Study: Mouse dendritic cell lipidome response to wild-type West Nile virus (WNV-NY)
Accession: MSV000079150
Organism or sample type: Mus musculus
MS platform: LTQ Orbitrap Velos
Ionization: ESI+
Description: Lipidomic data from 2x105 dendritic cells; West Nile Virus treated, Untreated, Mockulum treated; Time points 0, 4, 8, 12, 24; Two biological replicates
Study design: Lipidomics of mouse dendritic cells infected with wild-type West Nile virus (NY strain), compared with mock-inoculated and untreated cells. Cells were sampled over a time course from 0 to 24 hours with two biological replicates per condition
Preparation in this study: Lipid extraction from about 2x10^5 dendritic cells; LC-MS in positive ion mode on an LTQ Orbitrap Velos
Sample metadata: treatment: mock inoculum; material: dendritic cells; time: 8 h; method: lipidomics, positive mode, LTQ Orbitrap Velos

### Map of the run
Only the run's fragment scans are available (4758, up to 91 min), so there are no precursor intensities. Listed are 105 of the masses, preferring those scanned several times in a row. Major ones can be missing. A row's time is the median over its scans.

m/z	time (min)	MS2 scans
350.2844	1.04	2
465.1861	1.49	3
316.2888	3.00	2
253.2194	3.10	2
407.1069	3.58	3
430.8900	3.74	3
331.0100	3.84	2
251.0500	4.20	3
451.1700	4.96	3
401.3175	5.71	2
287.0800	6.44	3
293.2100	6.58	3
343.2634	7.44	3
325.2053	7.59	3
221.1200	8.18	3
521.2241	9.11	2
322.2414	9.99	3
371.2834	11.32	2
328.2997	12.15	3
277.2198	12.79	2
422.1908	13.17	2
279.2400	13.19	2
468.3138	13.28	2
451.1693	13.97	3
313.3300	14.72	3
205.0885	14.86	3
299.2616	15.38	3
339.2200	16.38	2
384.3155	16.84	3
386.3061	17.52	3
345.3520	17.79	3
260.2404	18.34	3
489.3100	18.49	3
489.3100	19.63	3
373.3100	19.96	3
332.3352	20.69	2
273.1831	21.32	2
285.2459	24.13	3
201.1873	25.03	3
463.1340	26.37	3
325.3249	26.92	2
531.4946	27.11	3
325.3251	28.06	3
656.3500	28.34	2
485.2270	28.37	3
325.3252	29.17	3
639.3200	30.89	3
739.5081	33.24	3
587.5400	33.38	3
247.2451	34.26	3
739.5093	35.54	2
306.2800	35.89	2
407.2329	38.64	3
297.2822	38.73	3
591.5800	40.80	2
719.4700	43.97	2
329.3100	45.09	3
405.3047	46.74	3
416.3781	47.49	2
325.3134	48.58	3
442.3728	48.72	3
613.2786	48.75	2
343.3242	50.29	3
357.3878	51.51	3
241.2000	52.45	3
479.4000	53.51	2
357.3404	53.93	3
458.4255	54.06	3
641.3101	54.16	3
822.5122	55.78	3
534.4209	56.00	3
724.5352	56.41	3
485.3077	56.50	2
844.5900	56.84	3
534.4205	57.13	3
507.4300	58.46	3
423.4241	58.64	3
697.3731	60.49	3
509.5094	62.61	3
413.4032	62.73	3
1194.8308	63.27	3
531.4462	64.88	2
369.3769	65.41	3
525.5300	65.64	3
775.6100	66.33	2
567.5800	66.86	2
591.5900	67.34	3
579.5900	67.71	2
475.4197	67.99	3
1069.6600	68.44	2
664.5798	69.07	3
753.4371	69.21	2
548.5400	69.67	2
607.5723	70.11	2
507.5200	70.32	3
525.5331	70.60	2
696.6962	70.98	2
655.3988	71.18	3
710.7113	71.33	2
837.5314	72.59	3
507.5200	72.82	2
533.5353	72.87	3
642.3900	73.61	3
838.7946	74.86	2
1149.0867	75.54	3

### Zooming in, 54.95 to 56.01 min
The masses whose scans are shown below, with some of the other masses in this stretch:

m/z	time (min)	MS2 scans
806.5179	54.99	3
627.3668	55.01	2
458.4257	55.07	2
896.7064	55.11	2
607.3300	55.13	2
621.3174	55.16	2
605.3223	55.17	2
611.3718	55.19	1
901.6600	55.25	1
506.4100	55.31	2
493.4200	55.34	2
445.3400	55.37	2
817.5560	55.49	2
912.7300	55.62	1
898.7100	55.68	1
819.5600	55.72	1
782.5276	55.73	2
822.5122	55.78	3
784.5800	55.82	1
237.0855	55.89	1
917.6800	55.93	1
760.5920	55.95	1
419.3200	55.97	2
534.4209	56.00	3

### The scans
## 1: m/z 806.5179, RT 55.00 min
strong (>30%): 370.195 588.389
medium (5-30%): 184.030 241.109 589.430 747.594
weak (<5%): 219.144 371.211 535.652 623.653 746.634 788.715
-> C48H69N3NaO6+; most likely C48H69N3O6 as [M+Na]+. No structure assigned. Estimated probability 0.75. Likely class: Benzene and substituted derivatives. This scan alone may not settle the call.

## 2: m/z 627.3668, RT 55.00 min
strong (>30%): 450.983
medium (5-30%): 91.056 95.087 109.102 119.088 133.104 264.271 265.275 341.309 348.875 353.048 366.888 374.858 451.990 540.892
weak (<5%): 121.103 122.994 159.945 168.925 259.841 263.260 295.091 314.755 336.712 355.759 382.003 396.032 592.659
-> Low-mass fragments fit 119.088 C9H11+, 95.087 C7H11+, 91.056 C7H7+.

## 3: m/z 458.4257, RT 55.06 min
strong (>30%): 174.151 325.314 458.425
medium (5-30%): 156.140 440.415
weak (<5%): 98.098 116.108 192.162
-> C27H56NO4+; most likely C27H55NO4 as [M+H]+. No structure assigned. Estimated probability 0.94. Likely class: Fatty Acyls.
Peak formulas, by exact mass:
  m/z 156.140 C9H18NO+
  m/z 174.151 C9H20NO2+
  m/z 325.314 C21H41O2+
  m/z 440.415 C27H54NO3+ (H2O lost)
  m/z 458.425 C27H56NO4+ precursor
Structure candidates for C27H55NO4 [M+H]+, most likely first:
  0.10 CCCCCCCCCCCCCCCCCC(=O)OC(C)CN(CC(C)O)CC(C)O (in silico)
  0.90 none of these

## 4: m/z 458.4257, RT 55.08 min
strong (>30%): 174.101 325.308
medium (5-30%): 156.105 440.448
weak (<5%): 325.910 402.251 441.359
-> The ion is C27H56NO4+. This scan alone may not settle the call.

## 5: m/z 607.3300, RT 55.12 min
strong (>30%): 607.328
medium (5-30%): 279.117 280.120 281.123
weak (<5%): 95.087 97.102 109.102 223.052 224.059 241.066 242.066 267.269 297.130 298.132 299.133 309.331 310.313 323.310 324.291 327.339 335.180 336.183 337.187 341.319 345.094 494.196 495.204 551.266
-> Tentative composition C33H51O6P2+. What was isolated is the M+2 isotope of that ion.

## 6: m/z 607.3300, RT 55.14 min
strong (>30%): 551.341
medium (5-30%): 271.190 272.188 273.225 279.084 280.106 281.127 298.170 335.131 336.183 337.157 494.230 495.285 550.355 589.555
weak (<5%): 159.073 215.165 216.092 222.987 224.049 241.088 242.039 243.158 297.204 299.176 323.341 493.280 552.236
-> Tentative composition C33H51O6P2+. What was isolated is the M+2 isotope of that ion.

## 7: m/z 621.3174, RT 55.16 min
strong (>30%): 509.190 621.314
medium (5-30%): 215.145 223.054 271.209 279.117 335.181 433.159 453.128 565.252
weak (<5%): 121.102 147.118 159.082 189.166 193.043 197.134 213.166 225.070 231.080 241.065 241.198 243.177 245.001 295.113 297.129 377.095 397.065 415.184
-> C33H51O7P2+; most likely C33H50O7P2 as [M+H]+. No structure assigned. Estimated probability 0.96. Likely class: Benzene and substituted derivatives.
Peak formulas, by exact mass:
  m/z 147.118 C11H15+
  m/z 159.082 C11H11O+
  m/z 213.166 C16H21+
  m/z 215.145 C15H19O+
  m/z 241.198 C18H25+
  m/z 243.177 C17H23O+
  m/z 271.209 C19H27O+
  m/z 377.095 C15H23O7P2+
  m/z 397.065 C17H19O7P2+
  m/z 433.159 C19H31O7P2+
  m/z 453.128 C21H27O7P2+
  m/z 509.190 C25H35O7P2+
  m/z 565.252 C29H43O7P2+ (C4H8 lost)
  m/z 621.314 C33H51O7P2+ precursor

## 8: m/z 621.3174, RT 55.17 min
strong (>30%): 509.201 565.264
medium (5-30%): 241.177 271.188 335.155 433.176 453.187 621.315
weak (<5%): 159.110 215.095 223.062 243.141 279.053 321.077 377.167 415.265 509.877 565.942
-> The ion is C33H51O7P2+. This scan alone may not settle the call.

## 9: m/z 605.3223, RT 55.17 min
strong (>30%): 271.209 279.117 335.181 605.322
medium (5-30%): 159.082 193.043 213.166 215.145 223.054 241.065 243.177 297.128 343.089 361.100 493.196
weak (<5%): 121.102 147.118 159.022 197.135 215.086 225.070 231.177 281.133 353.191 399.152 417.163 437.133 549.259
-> [M+H]+ of C33H50O6P2: Bis (2,4-di-tert-butylphenyl) pentaerythritol diphosphite, CC(C)(C)c1ccc(OP2OCC3(CO2)COP(Oc2ccc(C(C)(C)C)cc2C(C)(C)C)OC3)c(C(C)(C)C)c1, or an isomer much like it. Estimated probability 0.91. Likely class: Benzene and substituted derivatives.
Peak formulas, by exact mass:
  m/z 159.082 C11H11O+
  m/z 213.166 C16H21+
  m/z 215.145 C15H19O+
  m/z 223.054 C11H12O3P+
  m/z 243.177 C17H23O+
  m/z 271.209 C19H27O+
  m/z 343.089 C15H21O5P2+
  m/z 361.100 C15H23O6P2+
  m/z 417.163 C19H31O6P2+
  m/z 493.196 C25H35O6P2+
  m/z 549.259 C29H43O6P2+ (C4H8 lost)
  m/z 605.322 C33H51O6P2+ precursor
Structure candidates for C33H50O6P2 [M+H]+, most likely first:
  0.41 Bis (2,4-di-tert-butylphenyl) pentaerythritol diphosphite, CC(C)(C)c1ccc(OP2OCC3(CO2)COP(Oc2ccc(C(C)(C)C)cc2C(C)(C)C)OC3)c(C(C)(C)C)c1
  0.59 none of these

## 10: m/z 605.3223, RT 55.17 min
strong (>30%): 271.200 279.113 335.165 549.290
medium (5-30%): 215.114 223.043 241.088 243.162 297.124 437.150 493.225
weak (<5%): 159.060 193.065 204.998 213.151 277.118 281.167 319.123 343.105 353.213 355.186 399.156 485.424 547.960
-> The ion is C33H51O6P2+. Estimated probability 0.97. Likely class: Benzene and substituted derivatives. This scan alone may not settle the call.
Peak formulas, by exact mass:
  m/z 279.113 C8H25O6P2+
  m/z 549.290 C30H47O5P2+ (C3H4O lost)

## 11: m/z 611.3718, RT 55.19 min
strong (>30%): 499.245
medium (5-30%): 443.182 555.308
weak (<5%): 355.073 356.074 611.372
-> Tentative composition C40H52O3P+. Estimated probability 0.66. Likely class: Benzene and substituted derivatives.
Peak formulas, by exact mass:
  m/z 443.182 C28H28O3P+
  m/z 499.245 C32H36O3P+
  m/z 555.308 C36H44O3P+ (C4H8 lost)
  m/z 611.372 C40H52O3P+ precursor
Structure candidates for C40H51O3P [M+H]+, most likely first:
  0.10 CC(C)(C)c1ccc(OP(Oc2ccc(-c3ccccc3)cc2)Oc2ccc(C(C)(C)C)cc2C(C)(C)C)c(C(C)(C)C)c1 (in silico)
  0.90 none of these

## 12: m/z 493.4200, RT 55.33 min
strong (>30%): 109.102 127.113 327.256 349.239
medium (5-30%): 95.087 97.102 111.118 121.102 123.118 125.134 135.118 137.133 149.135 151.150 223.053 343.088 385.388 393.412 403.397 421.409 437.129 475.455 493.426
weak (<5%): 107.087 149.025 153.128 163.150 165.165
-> Low-mass fragments fit 151.150 C11H19+, 149.135 C11H17+, 125.134 C9H17+, 123.118 C9H15+, 111.118 C8H15+, 97.102 C7H13+.

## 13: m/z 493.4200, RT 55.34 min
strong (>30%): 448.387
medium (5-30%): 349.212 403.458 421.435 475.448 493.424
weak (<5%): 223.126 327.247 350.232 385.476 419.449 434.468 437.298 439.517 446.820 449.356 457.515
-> Ranked ion formulas (unconfirmed): C33H53N2O+, score 0.09.

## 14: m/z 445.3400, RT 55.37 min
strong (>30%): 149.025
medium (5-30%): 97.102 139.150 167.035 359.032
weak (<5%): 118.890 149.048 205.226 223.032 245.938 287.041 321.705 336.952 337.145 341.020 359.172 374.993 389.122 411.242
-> C28H45O4+; most likely C28H44O4 as [M+H]+. No structure assigned. Estimated probability 0.82.
Peak formulas, by exact mass:
  m/z 97.102 C7H13+
  m/z 139.150 C10H19+
  m/z 149.025 C8H5O3+
  m/z 167.035 C8H7O4+
Structure candidates for C28H44O4 [M+H]+, most likely first:
  0.11 CCCCCCC=CCCOC(=O)c1ccccc1C(=O)OCCCCCCCCCC (in silico)
  0.89 none of these

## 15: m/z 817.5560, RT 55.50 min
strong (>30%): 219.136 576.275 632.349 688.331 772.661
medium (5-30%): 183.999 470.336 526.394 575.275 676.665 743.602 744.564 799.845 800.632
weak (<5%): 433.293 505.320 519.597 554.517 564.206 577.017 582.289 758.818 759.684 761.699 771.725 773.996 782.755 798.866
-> C48H73N4O7+; most likely C48H69N3O7 as [M+NH4]+. No structure assigned. Another ion of the same compound would help confirm this. Estimated probability 0.75.
Peak formulas, by exact mass:
  m/z 219.136 C9H19N2O4+
  m/z 576.275 C32H38N3O7+

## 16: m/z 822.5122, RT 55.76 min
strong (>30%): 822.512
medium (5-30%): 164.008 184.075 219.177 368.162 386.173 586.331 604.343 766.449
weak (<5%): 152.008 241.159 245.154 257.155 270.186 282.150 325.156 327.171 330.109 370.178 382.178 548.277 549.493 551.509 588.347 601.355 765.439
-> C48H69N3NaO7+; most likely C48H69N3O7 as [M+Na]+. No structure assigned. Estimated probability 0.89.
Peak formulas, by exact mass:
  m/z 164.008 C4H3N3NaO3+
  m/z 219.177 C15H23O+
  m/z 766.449 C44H61N3NaO7+ (C4H8 lost)
  m/z 822.512 C48H69N3NaO7+ precursor
Structure candidates for C48H69N3O7 [M+Na]+, most likely first:
  0.07 CC(C)(C)c1cc(Cn2c(=O)n(Cc3cc(C(C)(C)C)c(O)c(C(C)(C)C)c3)c(=O)n(Cc3cc(C(C)(C)C)c(O)c(C(C)(C)CO)c3)c2=O)cc(C(C)(C)C)c1O (in silico)
  0.04 CC(C)(C)c1cc(Cn2c(=O)n(Cc3cc(C(C)(C)C)c(O)c(C(C)(C)C)c3)c(=O)n(C(O)c3cc(C(C)(C)C)c(O)c(C(C)(C)C)c3)c2=O)cc(C(C)(C)C)c1O (in silico)
  0.04 CC(C)(C)c1cc(Cn2c(=O)n(Cc3cc(C(C)(C)C)c(O)c(C(C)(C)C)c3)c(=O)n(Cc3cc(C(C)(C)C)c(O)c(C(C)(C)C)c3O)c2=O)cc(C(C)(C)C)c1O (in silico)
  0.85 none of these

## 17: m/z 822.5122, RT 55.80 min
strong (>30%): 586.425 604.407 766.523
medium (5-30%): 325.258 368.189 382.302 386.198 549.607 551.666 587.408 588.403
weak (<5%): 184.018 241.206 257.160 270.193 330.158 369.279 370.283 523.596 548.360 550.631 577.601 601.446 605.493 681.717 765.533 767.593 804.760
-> C48H69N3NaO7+; most likely C48H69N3O7 as [M+Na]+. No structure assigned. This scan alone may not settle the call. Estimated probability 0.83.
Peak formulas, by exact mass:
  m/z 325.258 C23H33O+
Structure candidates for C48H69N3O7 [M+Na]+, most likely first:
  0.05 CC(C)(C)c1cc(Cn2c(=O)n(Cc3cc(C(C)(C)C)c(O)c(C(C)(C)C)c3)c(=O)n(Cc3cc(C(C)(C)C)c(O)c(C(C)(C)CO)c3)c2=O)cc(C(C)(C)C)c1O (in silico)
  0.03 CC(C)(C)c1cc(Cn2c(=O)n(Cc3cc(C(C)(C)C)c(O)c(C(C)(C)C)c3)c(=O)n(C(O)c3cc(C(C)(C)C)c(O)c(C(C)(C)C)c3)c2=O)cc(C(C)(C)C)c1O (in silico)
  0.03 CC(C)(C)c1cc(Cn2c(=O)n(Cc3cc(C(C)(C)C)c(O)c(C(C)(C)C)c3)c(=O)n(Cc3cc(C(C)(C)C)c(O)c(C(C)(C)C)c3O)c2=O)cc(C(C)(C)C)c1O (in silico)
  0.89 none of these

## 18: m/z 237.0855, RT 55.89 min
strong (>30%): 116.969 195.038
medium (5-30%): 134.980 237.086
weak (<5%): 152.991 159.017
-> Likely calcium adduct ion: CaC8H21O3S+. Estimated probability 0.93.

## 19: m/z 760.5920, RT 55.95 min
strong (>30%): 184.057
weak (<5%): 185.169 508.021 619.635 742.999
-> Tentative composition C42H83NO8P+. This scan alone may not settle the call.

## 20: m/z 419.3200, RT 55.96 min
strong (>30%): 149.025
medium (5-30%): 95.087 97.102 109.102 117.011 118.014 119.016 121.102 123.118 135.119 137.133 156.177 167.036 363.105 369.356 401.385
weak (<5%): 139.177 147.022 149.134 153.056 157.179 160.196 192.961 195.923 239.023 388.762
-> Tentative composition C26H43O4+. Estimated probability 0.83. Likely class: Benzene and substituted derivatives.
Peak formulas, by exact mass:
  m/z 95.087 C7H11+
  m/z 97.102 C7H13+
  m/z 109.102 C8H13+
  m/z 121.102 C9H13+
  m/z 123.118 C9H15+
  m/z 135.119 C10H15+
  m/z 137.133 C10H17+
  m/z 149.025 C8H5O3+
  m/z 167.036 C8H7O4+

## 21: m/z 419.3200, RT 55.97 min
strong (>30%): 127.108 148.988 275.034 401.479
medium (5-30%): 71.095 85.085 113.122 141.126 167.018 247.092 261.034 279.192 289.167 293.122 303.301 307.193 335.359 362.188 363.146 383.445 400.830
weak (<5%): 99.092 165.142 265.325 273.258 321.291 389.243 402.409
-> Tentative composition C26H43O4+. This scan alone may not settle the call. Much of the strong signal is not assigned to this ion.

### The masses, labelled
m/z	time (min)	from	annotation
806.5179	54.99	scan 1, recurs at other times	probably C48H69N3O6 [M+Na]+ (perhaps background, or a peak's tail)
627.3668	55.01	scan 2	unknown
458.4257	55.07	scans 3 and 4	probably C27H55NO4 [M+H]+
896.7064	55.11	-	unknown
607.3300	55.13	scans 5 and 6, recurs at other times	perhaps an isotope peak of C33H51O6P2+ (perhaps background, or a peak's tail)
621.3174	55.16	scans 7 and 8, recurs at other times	probably C33H50O7P2 [M+H]+ (perhaps background, or a peak's tail)
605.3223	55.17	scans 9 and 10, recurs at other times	Bis (2,4-di-tert-butylphenyl) pentaerythritol diphosphite or an isomer, C33H50O6P2 [M+H]+, usually a lab contaminant (perhaps background, or a peak's tail)
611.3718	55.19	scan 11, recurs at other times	tentatively C40H52O3P+ (perhaps background, or a peak's tail)
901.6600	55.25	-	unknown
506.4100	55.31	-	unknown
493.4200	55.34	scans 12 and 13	unknown
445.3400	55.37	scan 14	probably C28H44O4 [M+H]+
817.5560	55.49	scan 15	probably C48H69N3O7 [M+NH4]+
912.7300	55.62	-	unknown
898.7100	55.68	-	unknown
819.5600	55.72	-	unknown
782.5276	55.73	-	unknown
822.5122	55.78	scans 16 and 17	probably C48H69N3O7 [M+Na]+
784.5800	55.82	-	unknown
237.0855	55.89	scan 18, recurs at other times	probably a calcium adduct ion (perhaps background, or a peak's tail)
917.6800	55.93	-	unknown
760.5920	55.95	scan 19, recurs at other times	tentatively C42H83NO8P+ (perhaps background, or a peak's tail)
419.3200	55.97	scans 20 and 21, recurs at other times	tentatively C26H43O4+ (perhaps background, or a peak's tail)
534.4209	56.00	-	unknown